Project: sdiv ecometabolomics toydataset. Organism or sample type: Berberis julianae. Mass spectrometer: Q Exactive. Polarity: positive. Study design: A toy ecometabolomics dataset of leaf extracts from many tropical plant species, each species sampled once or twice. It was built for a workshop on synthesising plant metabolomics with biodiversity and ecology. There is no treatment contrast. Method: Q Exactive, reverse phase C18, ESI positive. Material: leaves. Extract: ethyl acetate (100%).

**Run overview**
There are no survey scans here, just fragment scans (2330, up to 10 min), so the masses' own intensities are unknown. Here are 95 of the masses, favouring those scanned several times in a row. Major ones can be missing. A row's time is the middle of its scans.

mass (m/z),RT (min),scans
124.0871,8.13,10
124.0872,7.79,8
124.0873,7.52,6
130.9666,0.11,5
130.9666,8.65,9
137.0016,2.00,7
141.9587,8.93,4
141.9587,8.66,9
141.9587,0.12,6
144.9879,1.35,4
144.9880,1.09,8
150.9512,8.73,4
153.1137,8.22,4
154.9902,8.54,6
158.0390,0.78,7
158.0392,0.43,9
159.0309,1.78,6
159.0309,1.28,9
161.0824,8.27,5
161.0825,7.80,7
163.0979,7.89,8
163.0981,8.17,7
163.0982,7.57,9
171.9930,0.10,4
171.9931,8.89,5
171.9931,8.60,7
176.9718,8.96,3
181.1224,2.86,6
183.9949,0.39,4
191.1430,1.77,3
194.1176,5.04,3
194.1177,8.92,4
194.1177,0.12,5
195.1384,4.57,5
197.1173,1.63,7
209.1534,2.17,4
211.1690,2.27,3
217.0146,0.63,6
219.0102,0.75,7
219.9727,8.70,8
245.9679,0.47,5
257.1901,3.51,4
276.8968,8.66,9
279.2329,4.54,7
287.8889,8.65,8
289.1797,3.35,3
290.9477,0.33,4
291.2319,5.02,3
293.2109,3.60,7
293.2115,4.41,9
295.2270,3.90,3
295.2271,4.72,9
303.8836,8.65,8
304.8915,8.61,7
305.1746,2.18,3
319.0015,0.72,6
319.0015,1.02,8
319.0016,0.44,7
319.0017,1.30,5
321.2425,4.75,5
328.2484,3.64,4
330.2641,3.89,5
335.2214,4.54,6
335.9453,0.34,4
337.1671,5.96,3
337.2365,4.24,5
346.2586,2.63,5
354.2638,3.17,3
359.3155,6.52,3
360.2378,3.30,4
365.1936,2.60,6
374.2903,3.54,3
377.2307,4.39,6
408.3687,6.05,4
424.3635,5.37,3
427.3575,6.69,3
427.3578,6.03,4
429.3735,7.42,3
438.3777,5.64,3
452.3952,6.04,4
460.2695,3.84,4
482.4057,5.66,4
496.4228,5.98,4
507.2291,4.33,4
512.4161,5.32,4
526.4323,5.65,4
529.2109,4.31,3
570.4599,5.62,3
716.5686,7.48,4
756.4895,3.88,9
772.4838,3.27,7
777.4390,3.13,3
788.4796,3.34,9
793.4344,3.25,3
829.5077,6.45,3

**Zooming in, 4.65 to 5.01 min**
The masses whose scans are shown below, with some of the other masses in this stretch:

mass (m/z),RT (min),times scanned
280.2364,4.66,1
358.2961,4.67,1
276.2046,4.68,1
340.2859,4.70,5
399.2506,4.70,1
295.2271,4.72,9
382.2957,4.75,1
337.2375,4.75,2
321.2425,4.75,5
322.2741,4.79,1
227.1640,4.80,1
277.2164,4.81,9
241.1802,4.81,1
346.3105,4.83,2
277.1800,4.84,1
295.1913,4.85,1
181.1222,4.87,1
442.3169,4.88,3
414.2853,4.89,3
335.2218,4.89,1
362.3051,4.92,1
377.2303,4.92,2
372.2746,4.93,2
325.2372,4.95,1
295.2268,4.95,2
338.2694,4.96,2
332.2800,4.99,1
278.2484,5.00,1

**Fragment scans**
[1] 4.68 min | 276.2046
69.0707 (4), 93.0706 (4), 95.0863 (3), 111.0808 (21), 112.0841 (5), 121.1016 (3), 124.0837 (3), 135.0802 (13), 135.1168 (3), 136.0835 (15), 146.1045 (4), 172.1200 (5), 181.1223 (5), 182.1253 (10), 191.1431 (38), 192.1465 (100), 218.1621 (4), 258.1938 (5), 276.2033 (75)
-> Ion formula probably C18H27O2+. What was isolated is the M+1 isotope of that ion.

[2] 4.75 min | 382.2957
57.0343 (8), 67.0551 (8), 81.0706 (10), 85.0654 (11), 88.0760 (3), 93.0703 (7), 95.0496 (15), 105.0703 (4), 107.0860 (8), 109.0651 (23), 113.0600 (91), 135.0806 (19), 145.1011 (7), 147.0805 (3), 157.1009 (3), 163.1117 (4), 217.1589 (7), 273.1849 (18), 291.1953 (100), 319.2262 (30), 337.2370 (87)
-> Ion formula probably C22H40NO4+.
Peaks: 57.0343 C3H5O+ | 67.0551 C5H7+ | 81.0706 C6H9+ | 85.0654 C5H9O+ | 93.0703 C7H9+ | 95.0496 C6H7O+ | 107.0860 C8H11+ | 109.0651 C7H9O+ | 113.0600 C6H9O2+ | 135.0806 C9H11O+ | 145.1011 C11H13+ | 319.2262 C20H31O3+ | 337.2370 C20H33O4+ (C2H7N lost)

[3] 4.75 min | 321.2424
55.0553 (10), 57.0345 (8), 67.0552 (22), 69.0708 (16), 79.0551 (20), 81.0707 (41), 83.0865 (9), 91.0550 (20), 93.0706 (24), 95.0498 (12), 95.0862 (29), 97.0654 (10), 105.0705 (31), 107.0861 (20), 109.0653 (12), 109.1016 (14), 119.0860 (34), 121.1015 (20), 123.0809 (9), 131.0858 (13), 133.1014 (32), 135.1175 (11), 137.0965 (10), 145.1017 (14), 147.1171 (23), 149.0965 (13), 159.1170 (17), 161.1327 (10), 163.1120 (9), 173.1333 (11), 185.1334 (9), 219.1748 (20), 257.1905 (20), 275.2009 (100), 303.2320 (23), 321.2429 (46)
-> The ion is C20H33O3+.
Peaks: 55.0553 C4H7+ | 57.0345 C3H5O+ | 67.0552 C5H7+ | 69.0708 C5H9+ | 79.0551 C6H7+ | 81.0707 C6H9+ | 83.0865 C6H11+ | 91.0550 C7H7+ | 93.0706 C7H9+ | 95.0498 C6H7O+ | 95.0862 C7H11+ | 97.0654 C6H9O+ | 105.0705 C8H9+ | 107.0861 C8H11+ | 109.0653 C7H9O+ | 109.1016 C8H13+ | 119.0860 C9H11+ | 121.1015 C9H13+ | 123.0809 C8H11O+ (C12H22O2 lost) | 131.0858 C10H11+ (C10H22O3 lost) | 133.1014 C10H13+ (C10H20O3 lost) | 135.1175 C10H15+ (C10H18O3 lost) | 137.0965 C9H13O+ (C11H20O2 lost) | 145.1017 C11H13+ (C9H20O3 lost) | 147.1171 C11H15+ (C9H18O3 lost) | 149.0965 C10H13O+ (C10H20O2 lost) | 159.1170 C12H15+ (C8H18O3 lost) | 161.1327 C12H17+ (C8H16O3 lost) | 163.1120 C11H15O+ (C9H18O2 lost) | 173.1333 C13H17+ (C7H16O3 lost) | 219.1748 C15H23O+ (C5H10O2 lost) | 257.1905 C18H25O+ | 275.2009 C18H27O2+ (C2H6O lost) | 303.2320 C20H31O2+ (H2O lost) | 321.2429 precursor

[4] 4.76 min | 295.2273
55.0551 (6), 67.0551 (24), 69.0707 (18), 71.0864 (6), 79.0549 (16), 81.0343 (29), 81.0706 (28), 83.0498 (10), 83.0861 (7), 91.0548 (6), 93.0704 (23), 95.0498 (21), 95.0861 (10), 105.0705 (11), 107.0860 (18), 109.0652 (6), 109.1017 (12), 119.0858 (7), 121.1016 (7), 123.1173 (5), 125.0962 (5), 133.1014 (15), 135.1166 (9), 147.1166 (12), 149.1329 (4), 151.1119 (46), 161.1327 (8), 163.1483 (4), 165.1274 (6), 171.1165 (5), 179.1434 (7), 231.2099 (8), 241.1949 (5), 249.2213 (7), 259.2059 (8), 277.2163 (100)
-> The ion is C18H31O3+. Class: Fatty Acyls.
Peaks: 55.0551 C4H7+ | 67.0551 C5H7+ | 69.0707 C5H9+ | 71.0864 C5H11+ | 79.0549 C6H7+ | 81.0343 C5H5O+ | 81.0706 C6H9+ | 83.0498 C5H7O+ | 83.0861 C6H11+ | 91.0548 C7H7+ | 93.0704 C7H9+ | 95.0498 C6H7O+ | 95.0861 C7H11+ | 105.0705 C8H9+ (C10H22O3 lost) | 107.0860 C8H11+ (C10H20O3 lost) | 109.0652 C7H9O+ (C11H22O2 lost) | 109.1017 C8H13+ (C10H18O3 lost) | 119.0858 C9H11+ (C9H20O3 lost) | 121.1016 C9H13+ (C9H18O3 lost) | 123.1173 C9H15+ (C9H16O3 lost) | 125.0962 C8H13O+ (C10H18O2 lost) | 133.1014 C10H13+ (C8H18O3 lost) | 135.1166 C10H15+ (C8H16O3 lost) | 147.1166 C11H15+ (C7H16O3 lost) | 149.1329 C11H17+ (C7H14O3 lost) | 151.1119 C10H15O+ (C8H16O2 lost) | 161.1327 C12H17+ (C6H14O3 lost) | 163.1483 C12H19+ (C6H12O3 lost) | 165.1274 C11H17O+ (C7H14O2 lost) | 179.1434 C12H19O+ (C6H12O2 lost) | 241.1949 C18H25+ (3 H2O lost) | 249.2213 C17H29O+ (CH2O2 lost) | 259.2059 C18H27O+ (2 H2O lost) | 277.2163 C18H29O2+ (H2O lost)

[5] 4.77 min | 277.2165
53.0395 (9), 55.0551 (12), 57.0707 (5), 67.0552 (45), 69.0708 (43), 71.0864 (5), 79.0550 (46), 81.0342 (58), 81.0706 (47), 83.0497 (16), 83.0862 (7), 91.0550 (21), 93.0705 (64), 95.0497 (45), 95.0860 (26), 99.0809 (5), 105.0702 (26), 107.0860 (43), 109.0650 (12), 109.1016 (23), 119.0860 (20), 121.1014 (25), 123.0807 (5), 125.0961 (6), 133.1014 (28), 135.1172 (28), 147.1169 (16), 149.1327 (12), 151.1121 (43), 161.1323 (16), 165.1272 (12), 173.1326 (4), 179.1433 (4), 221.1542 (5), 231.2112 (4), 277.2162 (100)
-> The ion is C18H29O2+.
Peaks: 53.0395 C4H5+ | 55.0551 C4H7+ | 57.0707 C4H9+ | 67.0552 C5H7+ | 69.0708 C5H9+ | 71.0864 C5H11+ | 79.0550 C6H7+ (C12H22O2 lost) | 81.0342 C5H5O+ (C13H24O lost) | 81.0706 C6H9+ (C12H20O2 lost) | 83.0497 C5H7O+ (C13H22O lost) | 83.0862 C6H11+ (C12H18O2 lost) | 91.0550 C7H7+ (C11H22O2 lost) | 93.0705 C7H9+ (C11H20O2 lost) | 95.0497 C6H7O+ (C12H22O lost) | 95.0860 C7H11+ (C11H18O2 lost) | 99.0809 C6H11O+ (C12H18O lost) | 105.0702 C8H9+ (C10H20O2 lost) | 107.0860 C8H11+ (C10H18O2 lost) | 109.0650 C7H9O+ (C11H20O lost) | 109.1016 C8H13+ (C10H16O2 lost) | 119.0860 C9H11+ (C9H18O2 lost) | 121.1014 C9H13+ (C9H16O2 lost) | 123.0807 C8H11O+ (C10H18O lost) | 125.0961 C8H13O+ (C10H16O lost) | 133.1014 C10H13+ (C8H16O2 lost) | 135.1172 C10H15+ (C8H14O2 lost) | 147.1169 C11H15+ (C7H14O2 lost) | 149.1327 C11H17+ (C7H12O2 lost) | 151.1121 C10H15O+ (C8H14O lost) | 161.1323 C12H17+ (C6H12O2 lost) | 165.1272 C11H17O+ (C7H12O lost) | 173.1326 C13H17+ (C5H12O2 lost) | 179.1433 C12H19O+ (C6H10O lost) | 221.1542 C14H21O2+ (C4H8 lost) | 231.2112 C17H27+ (CH2O2 lost) | 277.2162 precursor

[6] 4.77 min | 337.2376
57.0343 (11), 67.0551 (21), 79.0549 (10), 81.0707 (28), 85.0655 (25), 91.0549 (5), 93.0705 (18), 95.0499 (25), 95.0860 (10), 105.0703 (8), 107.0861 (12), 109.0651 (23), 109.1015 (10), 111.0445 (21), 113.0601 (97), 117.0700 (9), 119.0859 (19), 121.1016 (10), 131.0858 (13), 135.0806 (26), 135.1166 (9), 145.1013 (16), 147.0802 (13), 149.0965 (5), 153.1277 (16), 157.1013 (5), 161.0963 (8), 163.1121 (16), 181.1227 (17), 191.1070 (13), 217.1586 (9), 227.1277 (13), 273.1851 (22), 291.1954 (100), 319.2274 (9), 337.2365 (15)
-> The ion is C20H33O4+.
Peaks: 57.0343 C3H5O+ | 67.0551 C5H7+ | 79.0549 C6H7+ | 81.0707 C6H9+ | 85.0655 C5H9O+ | 91.0549 C7H7+ | 93.0705 C7H9+ | 95.0499 C6H7O+ | 95.0860 C7H11+ | 105.0703 C8H9+ | 107.0861 C8H11+ | 109.0651 C7H9O+ | 109.1015 C8H13+ | 111.0445 C6H7O2+ | 113.0601 C6H9O2+ | 117.0700 C9H9+ | 119.0859 C9H11+ | 121.1016 C9H13+ | 131.0858 C10H11+ | 135.0806 C9H11O+ | 135.1166 C10H15+ | 145.1013 C11H13+ (C9H20O4 lost) | 147.0802 C10H11O+ (C10H22O3 lost) | 149.0965 C10H13O+ (C10H20O3 lost) | 153.1277 C10H17O+ (C10H16O3 lost) | 157.1013 C12H13+ | 161.0963 C11H13O+ (C9H20O3 lost) | 163.1121 C11H15O+ (C9H18O3 lost) | 181.1227 C11H17O2+ (C9H16O2 lost) | 191.1070 C12H15O2+ (C8H18O2 lost) | 217.1586 C15H21O+ (C5H12O3 lost) | 227.1277 C12H19O4+ (C8H14 lost) | 273.1851 C18H25O2+ | 291.1954 C18H27O3+ (C2H6O lost) | 319.2274 C20H31O3+ (H2O lost) | 337.2365 precursor

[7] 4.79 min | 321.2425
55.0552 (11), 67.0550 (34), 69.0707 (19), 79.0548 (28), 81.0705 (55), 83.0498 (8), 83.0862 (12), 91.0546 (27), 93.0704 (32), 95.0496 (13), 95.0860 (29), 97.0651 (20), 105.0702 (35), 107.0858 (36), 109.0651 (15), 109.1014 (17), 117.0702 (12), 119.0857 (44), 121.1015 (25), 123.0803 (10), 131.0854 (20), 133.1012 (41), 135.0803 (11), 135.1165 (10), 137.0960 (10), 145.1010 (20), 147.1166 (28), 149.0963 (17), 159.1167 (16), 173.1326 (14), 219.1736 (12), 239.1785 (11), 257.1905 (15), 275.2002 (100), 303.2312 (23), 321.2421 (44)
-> The ion is C20H33O3+.
Peaks: 55.0552 C4H7+ | 67.0550 C5H7+ | 69.0707 C5H9+ | 79.0548 C6H7+ | 81.0705 C6H9+ | 83.0498 C5H7O+ | 83.0862 C6H11+ | 91.0546 C7H7+ | 93.0704 C7H9+ | 95.0496 C6H7O+ | 95.0860 C7H11+ | 97.0651 C6H9O+ | 105.0702 C8H9+ | 107.0858 C8H11+ | 109.0651 C7H9O+ | 109.1014 C8H13+ | 117.0702 C9H9+ | 119.0857 C9H11+ | 121.1015 C9H13+ | 123.0803 C8H11O+ (C12H22O2 lost) | 131.0854 C10H11+ (C10H22O3 lost) | 133.1012 C10H13+ (C10H20O3 lost) | 135.0803 C9H11O+ (C11H22O2 lost) | 135.1165 C10H15+ (C10H18O3 lost) | 137.0960 C9H13O+ (C11H20O2 lost) | 145.1010 C11H13+ (C9H20O3 lost) | 147.1166 C11H15+ (C9H18O3 lost) | 149.0963 C10H13O+ (C10H20O2 lost) | 159.1167 C12H15+ (C8H18O3 lost) | 173.1326 C13H17+ (C7H16O3 lost) | 257.1905 C18H25O+ | 275.2002 C18H27O2+ (C2H6O lost) | 303.2312 C20H31O2+ (H2O lost) | 321.2421 precursor

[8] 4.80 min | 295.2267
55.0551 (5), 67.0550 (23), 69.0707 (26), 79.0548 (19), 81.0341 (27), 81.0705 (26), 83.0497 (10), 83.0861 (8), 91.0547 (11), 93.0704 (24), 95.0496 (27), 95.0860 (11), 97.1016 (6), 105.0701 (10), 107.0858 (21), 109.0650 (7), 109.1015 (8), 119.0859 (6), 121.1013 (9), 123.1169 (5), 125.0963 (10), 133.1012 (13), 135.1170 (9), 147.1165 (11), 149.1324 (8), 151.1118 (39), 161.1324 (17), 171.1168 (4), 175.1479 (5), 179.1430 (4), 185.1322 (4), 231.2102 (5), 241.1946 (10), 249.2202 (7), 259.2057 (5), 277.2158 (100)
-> The ion is C18H31O3+.
Peaks: 55.0551 C4H7+ | 67.0550 C5H7+ | 69.0707 C5H9+ | 79.0548 C6H7+ | 81.0341 C5H5O+ | 81.0705 C6H9+ | 83.0497 C5H7O+ | 83.0861 C6H11+ | 91.0547 C7H7+ | 93.0704 C7H9+ | 95.0496 C6H7O+ | 95.0860 C7H11+ | 97.1016 C7H13+ (C11H18O3 lost) | 105.0701 C8H9+ (C10H22O3 lost) | 107.0858 C8H11+ (C10H20O3 lost) | 109.0650 C7H9O+ (C11H22O2 lost) | 109.1015 C8H13+ (C10H18O3 lost) | 119.0859 C9H11+ (C9H20O3 lost) | 121.1013 C9H13+ (C9H18O3 lost) | 123.1169 C9H15+ (C9H16O3 lost) | 125.0963 C8H13O+ (C10H18O2 lost) | 133.1012 C10H13+ (C8H18O3 lost) | 135.1170 C10H15+ (C8H16O3 lost) | 147.1165 C11H15+ (C7H16O3 lost) | 149.1324 C11H17+ (C7H14O3 lost) | 151.1118 C10H15O+ (C8H16O2 lost) | 161.1324 C12H17+ (C6H14O3 lost) | 175.1479 C13H19+ (C5H12O3 lost) | 179.1430 C12H19O+ (C6H12O2 lost) | 231.2102 C17H27+ (CH2O2 + H2O lost) | 241.1946 C18H25+ (3 H2O lost) | 259.2057 C18H27O+ (2 H2O lost) | 277.2158 C18H29O2+ (H2O lost)

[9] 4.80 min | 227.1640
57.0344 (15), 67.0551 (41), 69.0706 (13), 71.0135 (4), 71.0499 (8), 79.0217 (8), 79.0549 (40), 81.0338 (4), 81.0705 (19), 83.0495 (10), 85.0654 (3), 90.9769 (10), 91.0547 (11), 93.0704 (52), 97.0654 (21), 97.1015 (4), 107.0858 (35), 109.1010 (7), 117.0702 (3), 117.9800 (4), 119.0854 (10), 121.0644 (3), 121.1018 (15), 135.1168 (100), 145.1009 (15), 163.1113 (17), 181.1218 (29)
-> Tentatively the lipid FA 11:2;O ethyl ester (C13H22O3, [M+H]+).
Peaks: 57.0344 C3H5O+ (C10H18O2 lost) | 67.0551 C5H7+ (C8H16O3 lost) | 69.0706 C5H9+ (C8H14O3 lost) | 71.0135 C3H3O2+ (C10H20O lost) | 71.0499 C4H7O+ (C9H16O2 lost) | 79.0549 C6H7+ (C7H16O3 lost) | 81.0338 C5H5O+ (C8H18O2 lost) | 81.0705 C6H9+ (C7H14O3 lost) | 83.0495 C5H7O+ (C8H16O2 lost) | 91.0547 C7H7+ | 93.0704 C7H9+ (C6H14O3 lost) | 97.0654 C6H9O+ (C7H14O2 lost) | 107.0858 C8H11+ (C5H12O3 lost) | 109.1010 C8H13+ (C5H10O3 lost) | 119.0854 C9H11+ | 121.1018 C9H13+ (C4H10O3 lost) | 135.1168 C10H15+ (C3H8O3 lost) | 145.1009 C11H13+ | 181.1218 C11H17O2+ (C2H6O lost)

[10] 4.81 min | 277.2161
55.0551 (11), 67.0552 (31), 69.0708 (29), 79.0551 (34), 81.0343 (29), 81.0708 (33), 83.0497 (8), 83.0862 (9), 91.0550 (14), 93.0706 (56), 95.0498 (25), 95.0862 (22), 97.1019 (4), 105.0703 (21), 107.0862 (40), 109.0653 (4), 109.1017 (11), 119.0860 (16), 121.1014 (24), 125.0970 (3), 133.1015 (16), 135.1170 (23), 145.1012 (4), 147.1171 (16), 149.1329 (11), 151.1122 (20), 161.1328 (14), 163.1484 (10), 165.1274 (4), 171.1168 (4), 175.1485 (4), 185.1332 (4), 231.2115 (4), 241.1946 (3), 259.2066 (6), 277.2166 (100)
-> The ion is C18H29O2+.
Peaks: 55.0551 C4H7+ | 67.0552 C5H7+ | 69.0708 C5H9+ | 79.0551 C6H7+ (C12H22O2 lost) | 81.0343 C5H5O+ (C13H24O lost) | 81.0708 C6H9+ (C12H20O2 lost) | 83.0497 C5H7O+ (C13H22O lost) | 83.0862 C6H11+ (C12H18O2 lost) | 91.0550 C7H7+ (C11H22O2 lost) | 93.0706 C7H9+ (C11H20O2 lost) | 95.0498 C6H7O+ (C12H22O lost) | 95.0862 C7H11+ (C11H18O2 lost) | 97.1019 C7H13+ (C11H16O2 lost) | 105.0703 C8H9+ (C10H20O2 lost) | 107.0862 C8H11+ (C10H18O2 lost) | 109.0653 C7H9O+ (C11H20O lost) | 109.1017 C8H13+ (C10H16O2 lost) | 119.0860 C9H11+ (C9H18O2 lost) | 121.1014 C9H13+ (C9H16O2 lost) | 125.0970 C8H13O+ (C10H16O lost) | 133.1015 C10H13+ (C8H16O2 lost) | 135.1170 C10H15+ (C8H14O2 lost) | 145.1012 C11H13+ (C7H16O2 lost) | 147.1171 C11H15+ (C7H14O2 lost) | 149.1329 C11H17+ (C7H12O2 lost) | 151.1122 C10H15O+ (C8H14O lost) | 161.1328 C12H17+ (C6H12O2 lost) | 163.1484 C12H19+ (C6H10O2 lost) | 165.1274 C11H17O+ (C7H12O lost) | 175.1485 C13H19+ (C5H10O2 lost) | 231.2115 C17H27+ (CH2O2 lost) | 241.1946 C18H25+ (2 H2O lost) | 259.2066 C18H27O+ (H2O lost) | 277.2166 precursor

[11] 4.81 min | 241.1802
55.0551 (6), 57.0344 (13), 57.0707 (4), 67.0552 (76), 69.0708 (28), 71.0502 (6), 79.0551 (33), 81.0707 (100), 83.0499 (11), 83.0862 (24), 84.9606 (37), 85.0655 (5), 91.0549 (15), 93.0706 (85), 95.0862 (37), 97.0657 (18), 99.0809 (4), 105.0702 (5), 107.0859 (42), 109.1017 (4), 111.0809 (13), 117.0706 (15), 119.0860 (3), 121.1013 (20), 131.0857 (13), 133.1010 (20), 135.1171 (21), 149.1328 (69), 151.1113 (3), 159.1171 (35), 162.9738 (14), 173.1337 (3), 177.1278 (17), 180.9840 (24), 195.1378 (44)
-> Tentatively the lipid FA 12:2;O ethyl ester (C14H24O3, [M+H]+).
Peaks: 55.0551 C4H7+ (C10H18O3 lost) | 57.0344 C3H5O+ (C11H20O2 lost) | 67.0552 C5H7+ (C9H18O3 lost) | 69.0708 C5H9+ (C9H16O3 lost) | 71.0502 C4H7O+ (C10H18O2 lost) | 79.0551 C6H7+ (C8H18O3 lost) | 81.0707 C6H9+ (C8H16O3 lost) | 83.0499 C5H7O+ (C9H18O2 lost) | 83.0862 C6H11+ (C8H14O3 lost) | 85.0655 C5H9O+ (C9H16O2 lost) | 91.0549 C7H7+ | 93.0706 C7H9+ (C7H16O3 lost) | 95.0862 C7H11+ (C7H14O3 lost) | 97.0657 C6H9O+ (C8H16O2 lost) | 99.0809 C6H11O+ (C8H14O2 lost) | 105.0702 C8H9+ | 107.0859 C8H11+ (C6H14O3 lost) | 109.1017 C8H13+ (C6H12O3 lost) | 111.0809 C7H11O+ (C7H14O2 lost) | 117.0706 C9H9+ | 121.1013 C9H13+ (C5H12O3 lost) | 131.0857 C10H11+ | 135.1171 C10H15+ (C4H10O3 lost) | 149.1328 C11H17+ (C3H8O3 lost) | 159.1171 C12H15+ | 177.1278 C12H17O+ | 195.1378 C12H19O2+ (C2H6O lost)

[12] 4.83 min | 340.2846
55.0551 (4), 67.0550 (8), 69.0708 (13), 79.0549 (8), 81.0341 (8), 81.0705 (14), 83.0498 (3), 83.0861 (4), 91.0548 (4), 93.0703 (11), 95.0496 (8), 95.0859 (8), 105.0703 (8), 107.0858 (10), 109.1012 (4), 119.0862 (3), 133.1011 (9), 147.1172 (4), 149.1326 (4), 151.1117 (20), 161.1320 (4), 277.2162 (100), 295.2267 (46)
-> Likely formula C20H34O3 ([M+NH4]+, ion C20H38NO3+).
Peaks: 67.0550 C5H7+ | 69.0708 C5H9+ | 79.0549 C6H7+ | 81.0341 C5H5O+ | 81.0705 C6H9+ | 91.0548 C7H7+ | 93.0703 C7H9+ | 95.0496 C6H7O+ | 95.0859 C7H11+ | 105.0703 C8H9+ | 107.0858 C8H11+ | 109.1012 C8H13+ | 133.1011 C10H13+ | 147.1172 C11H15+ | 151.1117 C10H15O+ (C10H23NO2 lost) | 277.2162 C18H29O2+ | 295.2267 C18H31O3+ (C2H7N lost)

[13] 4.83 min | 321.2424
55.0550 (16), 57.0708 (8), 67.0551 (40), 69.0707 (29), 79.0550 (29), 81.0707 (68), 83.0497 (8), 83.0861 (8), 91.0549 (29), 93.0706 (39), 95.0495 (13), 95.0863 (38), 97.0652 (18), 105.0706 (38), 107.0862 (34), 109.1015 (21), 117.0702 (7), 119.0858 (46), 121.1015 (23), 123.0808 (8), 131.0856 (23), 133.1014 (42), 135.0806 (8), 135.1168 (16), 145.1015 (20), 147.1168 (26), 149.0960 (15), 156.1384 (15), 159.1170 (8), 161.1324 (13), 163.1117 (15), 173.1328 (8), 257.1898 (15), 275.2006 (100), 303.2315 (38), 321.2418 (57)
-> The ion is C20H33O3+.
Peaks: 55.0550 C4H7+ | 57.0708 C4H9+ | 67.0551 C5H7+ | 69.0707 C5H9+ | 79.0550 C6H7+ | 81.0707 C6H9+ | 83.0497 C5H7O+ | 83.0861 C6H11+ | 91.0549 C7H7+ | 93.0706 C7H9+ | 95.0495 C6H7O+ | 95.0863 C7H11+ | 97.0652 C6H9O+ | 105.0706 C8H9+ | 107.0862 C8H11+ | 109.1015 C8H13+ | 117.0702 C9H9+ | 119.0858 C9H11+ | 121.1015 C9H13+ | 123.0808 C8H11O+ (C12H22O2 lost) | 131.0856 C10H11+ (C10H22O3 lost) | 133.1014 C10H13+ (C10H20O3 lost) | 135.0806 C9H11O+ (C11H22O2 lost) | 135.1168 C10H15+ (C10H18O3 lost) | 145.1015 C11H13+ (C9H20O3 lost) | 147.1168 C11H15+ (C9H18O3 lost) | 149.0960 C10H13O+ (C10H20O2 lost) | 159.1170 C12H15+ (C8H18O3 lost) | 161.1324 C12H17+ (C8H16O3 lost) | 163.1117 C11H15O+ (C9H18O2 lost) | 173.1328 C13H17+ (C7H16O3 lost) | 257.1898 C18H25O+ | 275.2006 C18H27O2+ (C2H6O lost) | 303.2315 C20H31O2+ (H2O lost) | 321.2418 precursor

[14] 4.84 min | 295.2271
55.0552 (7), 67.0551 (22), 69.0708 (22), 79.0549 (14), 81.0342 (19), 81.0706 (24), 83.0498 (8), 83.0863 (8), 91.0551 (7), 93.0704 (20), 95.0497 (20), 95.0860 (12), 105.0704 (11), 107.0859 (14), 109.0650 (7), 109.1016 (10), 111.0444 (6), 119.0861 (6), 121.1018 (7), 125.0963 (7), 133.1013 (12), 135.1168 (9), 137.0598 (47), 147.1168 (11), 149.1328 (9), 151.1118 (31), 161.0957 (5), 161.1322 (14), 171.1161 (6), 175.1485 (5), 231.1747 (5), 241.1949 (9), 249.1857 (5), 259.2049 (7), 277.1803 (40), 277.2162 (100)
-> The ion is C18H31O3+.
Peaks: 55.0552 C4H7+ | 67.0551 C5H7+ | 69.0708 C5H9+ | 79.0549 C6H7+ | 81.0342 C5H5O+ | 81.0706 C6H9+ | 83.0498 C5H7O+ | 83.0863 C6H11+ | 91.0551 C7H7+ | 93.0704 C7H9+ | 95.0497 C6H7O+ | 95.0860 C7H11+ | 105.0704 C8H9+ (C10H22O3 lost) | 107.0859 C8H11+ (C10H20O3 lost) | 109.0650 C7H9O+ (C11H22O2 lost) | 109.1016 C8H13+ (C10H18O3 lost) | 111.0444 C6H7O2+ (C12H24O lost) | 119.0861 C9H11+ (C9H20O3 lost) | 121.1018 C9H13+ (C9H18O3 lost) | 125.0963 C8H13O+ (C10H18O2 lost) | 133.1013 C10H13+ (C8H18O3 lost) | 135.1168 C10H15+ (C8H16O3 lost) | 137.0598 C8H9O2+ (C10H22O lost) | 147.1168 C11H15+ (C7H16O3 lost) | 149.1328 C11H17+ (C7H14O3 lost) | 151.1118 C10H15O+ (C8H16O2 lost) | 161.0957 C11H13O+ | 161.1322 C12H17+ (C6H14O3 lost) | 175.1485 C13H19+ (C5H12O3 lost) | 231.1747 C16H23O+ | 241.1949 C18H25+ (3 H2O lost) | 249.1857 C16H25O2+ (C2H6O lost) | 277.2162 C18H29O2+ (H2O lost)

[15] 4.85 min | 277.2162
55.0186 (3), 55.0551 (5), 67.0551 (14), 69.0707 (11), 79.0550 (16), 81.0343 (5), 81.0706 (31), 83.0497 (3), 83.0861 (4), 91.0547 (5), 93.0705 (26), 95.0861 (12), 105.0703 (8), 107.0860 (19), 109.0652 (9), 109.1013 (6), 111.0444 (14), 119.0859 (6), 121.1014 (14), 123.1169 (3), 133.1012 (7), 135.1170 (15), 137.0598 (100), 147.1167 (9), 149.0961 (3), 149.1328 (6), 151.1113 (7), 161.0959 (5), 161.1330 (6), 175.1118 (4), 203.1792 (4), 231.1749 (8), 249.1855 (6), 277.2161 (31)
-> The ion is C18H29O2+.
Peaks: 55.0551 C4H7+ | 67.0551 C5H7+ | 69.0707 C5H9+ | 79.0550 C6H7+ (C12H22O2 lost) | 81.0343 C5H5O+ (C13H24O lost) | 81.0706 C6H9+ (C12H20O2 lost) | 91.0547 C7H7+ (C11H22O2 lost) | 93.0705 C7H9+ (C11H20O2 lost) | 95.0861 C7H11+ (C11H18O2 lost) | 105.0703 C8H9+ (C10H20O2 lost) | 107.0860 C8H11+ (C10H18O2 lost) | 109.0652 C7H9O+ (C11H20O lost) | 109.1013 C8H13+ (C10H16O2 lost) | 111.0444 C6H7O2+ (C12H22 lost) | 119.0859 C9H11+ (C9H18O2 lost) | 121.1014 C9H13+ (C9H16O2 lost) | 133.1012 C10H13+ (C8H16O2 lost) | 135.1170 C10H15+ (C8H14O2 lost) | 137.0598 C8H9O2+ (C10H20 lost) | 147.1167 C11H15+ (C7H14O2 lost) | 149.1328 C11H17+ (C7H12O2 lost) | 151.1113 C10H15O+ (C8H14O lost) | 161.0959 C11H13O+ (C7H16O lost) | 161.1330 C12H17+ (C6H12O2 lost) | 175.1118 C12H15O+ (C6H14O lost) | 203.1792 C15H23+ (C3H6O2 lost) | 231.1749 C16H23O+ (C2H6O lost) | 249.1855 C16H25O2+ (C2H4 lost) | 277.2161 precursor

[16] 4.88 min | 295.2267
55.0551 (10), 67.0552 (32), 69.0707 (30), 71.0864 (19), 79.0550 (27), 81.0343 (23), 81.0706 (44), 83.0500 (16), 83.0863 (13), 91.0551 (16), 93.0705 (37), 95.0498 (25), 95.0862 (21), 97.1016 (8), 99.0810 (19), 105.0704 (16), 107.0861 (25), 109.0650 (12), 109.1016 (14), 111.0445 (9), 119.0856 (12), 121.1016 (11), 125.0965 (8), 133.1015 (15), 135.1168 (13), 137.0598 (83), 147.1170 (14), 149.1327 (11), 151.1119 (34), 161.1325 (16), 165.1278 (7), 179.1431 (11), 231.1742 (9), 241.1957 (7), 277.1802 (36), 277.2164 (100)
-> The ion is C18H31O3+.
Peaks: 55.0551 C4H7+ | 67.0552 C5H7+ | 69.0707 C5H9+ | 71.0864 C5H11+ | 79.0550 C6H7+ | 81.0343 C5H5O+ | 81.0706 C6H9+ | 83.0500 C5H7O+ | 83.0863 C6H11+ | 91.0551 C7H7+ | 93.0705 C7H9+ | 95.0498 C6H7O+ | 95.0862 C7H11+ | 97.1016 C7H13+ (C11H18O3 lost) | 99.0810 C6H11O+ (C12H20O2 lost) | 105.0704 C8H9+ (C10H22O3 lost) | 107.0861 C8H11+ (C10H20O3 lost) | 109.0650 C7H9O+ (C11H22O2 lost) | 109.1016 C8H13+ (C10H18O3 lost) | 111.0445 C6H7O2+ (C12H24O lost) | 119.0856 C9H11+ (C9H20O3 lost) | 121.1016 C9H13+ (C9H18O3 lost) | 125.0965 C8H13O+ (C10H18O2 lost) | 133.1015 C10H13+ (C8H18O3 lost) | 135.1168 C10H15+ (C8H16O3 lost) | 137.0598 C8H9O2+ (C10H22O lost) | 147.1170 C11H15+ (C7H16O3 lost) | 149.1327 C11H17+ (C7H14O3 lost) | 151.1119 C10H15O+ (C8H16O2 lost) | 161.1325 C12H17+ (C6H14O3 lost) | 165.1278 C11H17O+ (C7H14O2 lost) | 179.1431 C12H19O+ (C6H12O2 lost) | 231.1742 C16H23O+ | 241.1957 C18H25+ (3 H2O lost) | 277.2164 C18H29O2+ (H2O lost)

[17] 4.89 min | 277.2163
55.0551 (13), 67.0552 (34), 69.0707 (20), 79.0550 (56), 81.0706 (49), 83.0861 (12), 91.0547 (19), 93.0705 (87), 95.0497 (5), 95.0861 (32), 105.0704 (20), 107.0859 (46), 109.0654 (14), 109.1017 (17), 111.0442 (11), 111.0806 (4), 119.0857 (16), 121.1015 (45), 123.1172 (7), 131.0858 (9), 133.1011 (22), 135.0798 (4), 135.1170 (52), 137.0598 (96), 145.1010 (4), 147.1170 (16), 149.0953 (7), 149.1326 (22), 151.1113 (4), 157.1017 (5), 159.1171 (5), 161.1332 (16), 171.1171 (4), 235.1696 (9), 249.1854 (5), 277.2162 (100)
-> The ion is C18H29O2+.
Peaks: 55.0551 C4H7+ | 67.0552 C5H7+ | 69.0707 C5H9+ | 79.0550 C6H7+ (C12H22O2 lost) | 81.0706 C6H9+ (C12H20O2 lost) | 83.0861 C6H11+ (C12H18O2 lost) | 91.0547 C7H7+ (C11H22O2 lost) | 93.0705 C7H9+ (C11H20O2 lost) | 95.0497 C6H7O+ (C12H22O lost) | 95.0861 C7H11+ (C11H18O2 lost) | 105.0704 C8H9+ (C10H20O2 lost) | 107.0859 C8H11+ (C10H18O2 lost) | 109.0654 C7H9O+ (C11H20O lost) | 109.1017 C8H13+ (C10H16O2 lost) | 111.0442 C6H7O2+ (C12H22 lost) | 111.0806 C7H11O+ (C11H18O lost) | 119.0857 C9H11+ (C9H18O2 lost) | 121.1015 C9H13+ (C9H16O2 lost) | 123.1172 C9H15+ (C9H14O2 lost) | 131.0858 C10H11+ (C8H18O2 lost) | 133.1011 C10H13+ (C8H16O2 lost) | 135.1170 C10H15+ (C8H14O2 lost) | 137.0598 C8H9O2+ (C10H20 lost) | 145.1010 C11H13+ (C7H16O2 lost) | 147.1170 C11H15+ (C7H14O2 lost) | 149.1326 C11H17+ (C7H12O2 lost) | 151.1113 C10H15O+ (C8H14O lost) | 159.1171 C12H15+ (C6H14O2 lost) | 161.1332 C12H17+ (C6H12O2 lost) | 235.1696 C15H23O2+ (C3H6 lost) | 249.1854 C16H25O2+ (C2H4 lost) | 277.2162 precursor

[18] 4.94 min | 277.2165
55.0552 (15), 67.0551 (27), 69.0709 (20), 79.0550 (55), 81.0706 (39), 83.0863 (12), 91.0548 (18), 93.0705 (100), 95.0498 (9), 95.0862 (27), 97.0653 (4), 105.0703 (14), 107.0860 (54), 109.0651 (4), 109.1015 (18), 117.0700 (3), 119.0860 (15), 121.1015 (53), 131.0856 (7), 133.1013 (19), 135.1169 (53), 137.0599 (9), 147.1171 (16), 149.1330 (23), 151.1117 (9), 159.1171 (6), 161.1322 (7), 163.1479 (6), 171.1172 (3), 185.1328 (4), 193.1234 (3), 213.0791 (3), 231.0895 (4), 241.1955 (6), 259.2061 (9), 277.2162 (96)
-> The ion is C18H29O2+.
Peaks: 55.0552 C4H7+ | 67.0551 C5H7+ | 69.0709 C5H9+ | 79.0550 C6H7+ (C12H22O2 lost) | 81.0706 C6H9+ (C12H20O2 lost) | 83.0863 C6H11+ (C12H18O2 lost) | 91.0548 C7H7+ (C11H22O2 lost) | 93.0705 C7H9+ (C11H20O2 lost) | 95.0498 C6H7O+ (C12H22O lost) | 95.0862 C7H11+ (C11H18O2 lost) | 105.0703 C8H9+ (C10H20O2 lost) | 107.0860 C8H11+ (C10H18O2 lost) | 109.1015 C8H13+ (C10H16O2 lost) | 119.0860 C9H11+ (C9H18O2 lost) | 121.1015 C9H13+ (C9H16O2 lost) | 131.0856 C10H11+ (C8H18O2 lost) | 133.1013 C10H13+ (C8H16O2 lost) | 135.1169 C10H15+ (C8H14O2 lost) | 137.0599 C8H9O2+ (C10H20 lost) | 147.1171 C11H15+ (C7H14O2 lost) | 149.1330 C11H17+ (C7H12O2 lost) | 151.1117 C10H15O+ (C8H14O lost) | 159.1171 C12H15+ (C6H14O2 lost) | 161.1322 C12H17+ (C6H12O2 lost) | 163.1479 C12H19+ (C6H10O2 lost) | 241.1955 C18H25+ (2 H2O lost) | 259.2061 C18H27O+ (H2O lost) | 277.2162 precursor

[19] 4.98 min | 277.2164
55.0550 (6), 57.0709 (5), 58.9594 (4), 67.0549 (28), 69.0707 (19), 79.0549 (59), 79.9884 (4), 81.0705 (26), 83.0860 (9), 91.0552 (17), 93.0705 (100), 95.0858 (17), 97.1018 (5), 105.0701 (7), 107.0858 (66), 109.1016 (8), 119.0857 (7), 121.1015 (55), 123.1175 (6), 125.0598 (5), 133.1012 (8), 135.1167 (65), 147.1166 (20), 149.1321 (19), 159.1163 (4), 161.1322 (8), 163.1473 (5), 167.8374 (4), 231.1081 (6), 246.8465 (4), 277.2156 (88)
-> The ion is C18H29O2+. Class: Fatty Acyls.
Peaks: 55.0550 C4H7+ | 57.0709 C4H9+ | 67.0549 C5H7+ | 69.0707 C5H9+ | 79.0549 C6H7+ (C12H22O2 lost) | 81.0705 C6H9+ (C12H20O2 lost) | 83.0860 C6H11+ (C12H18O2 lost) | 91.0552 C7H7+ (C11H22O2 lost) | 93.0705 C7H9+ (C11H20O2 lost) | 95.0858 C7H11+ (C11H18O2 lost) | 97.1018 C7H13+ (C11H16O2 lost) | 105.0701 C8H9+ (C10H20O2 lost) | 107.0858 C8H11+ (C10H18O2 lost) | 109.1016 C8H13+ (C10H16O2 lost) | 119.0857 C9H11+ (C9H18O2 lost) | 121.1015 C9H13+ (C9H16O2 lost) | 123.1175 C9H15+ (C9H14O2 lost) | 125.0598 C7H9O2+ (C11H20 lost) | 133.1012 C10H13+ (C8H16O2 lost) | 135.1167 C10H15+ (C8H14O2 lost) | 147.1166 C11H15+ (C7H14O2 lost) | 149.1321 C11H17+ (C7H12O2 lost) | 161.1322 C12H17+ (C6H12O2 lost) | 277.2156 precursor

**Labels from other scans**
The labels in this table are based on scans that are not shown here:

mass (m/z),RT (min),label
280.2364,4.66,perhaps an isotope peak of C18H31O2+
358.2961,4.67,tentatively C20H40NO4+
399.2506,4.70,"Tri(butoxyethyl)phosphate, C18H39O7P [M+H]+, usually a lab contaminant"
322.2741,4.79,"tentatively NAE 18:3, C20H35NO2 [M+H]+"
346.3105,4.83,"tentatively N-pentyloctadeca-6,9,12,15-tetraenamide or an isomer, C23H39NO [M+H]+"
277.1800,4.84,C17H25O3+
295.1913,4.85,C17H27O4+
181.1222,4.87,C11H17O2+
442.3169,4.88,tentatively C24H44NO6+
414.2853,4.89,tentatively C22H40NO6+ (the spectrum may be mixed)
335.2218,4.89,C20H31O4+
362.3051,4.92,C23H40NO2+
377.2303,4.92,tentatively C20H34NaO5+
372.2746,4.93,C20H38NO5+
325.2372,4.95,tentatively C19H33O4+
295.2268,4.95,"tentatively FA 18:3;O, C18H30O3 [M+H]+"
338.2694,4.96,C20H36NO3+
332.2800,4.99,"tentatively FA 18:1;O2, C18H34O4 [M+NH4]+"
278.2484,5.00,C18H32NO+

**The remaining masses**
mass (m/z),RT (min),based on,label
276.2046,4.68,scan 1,perhaps an isotope peak of C18H27O2+
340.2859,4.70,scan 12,probably C20H34O3 [M+NH4]+
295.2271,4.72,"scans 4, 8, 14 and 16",C18H31O3+
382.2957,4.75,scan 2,tentatively C22H40NO4+
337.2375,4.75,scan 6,C20H33O4+
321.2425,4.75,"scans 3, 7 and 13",C20H33O3+
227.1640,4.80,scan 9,"tentatively FA 11:2;O ethyl ester, C13H22O3 [M+H]+"
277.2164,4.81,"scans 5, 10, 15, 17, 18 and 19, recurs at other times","C18H29O2+ (perhaps background, or a peak's tail)"
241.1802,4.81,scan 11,"tentatively FA 12:2;O ethyl ester, C14H24O3 [M+H]+"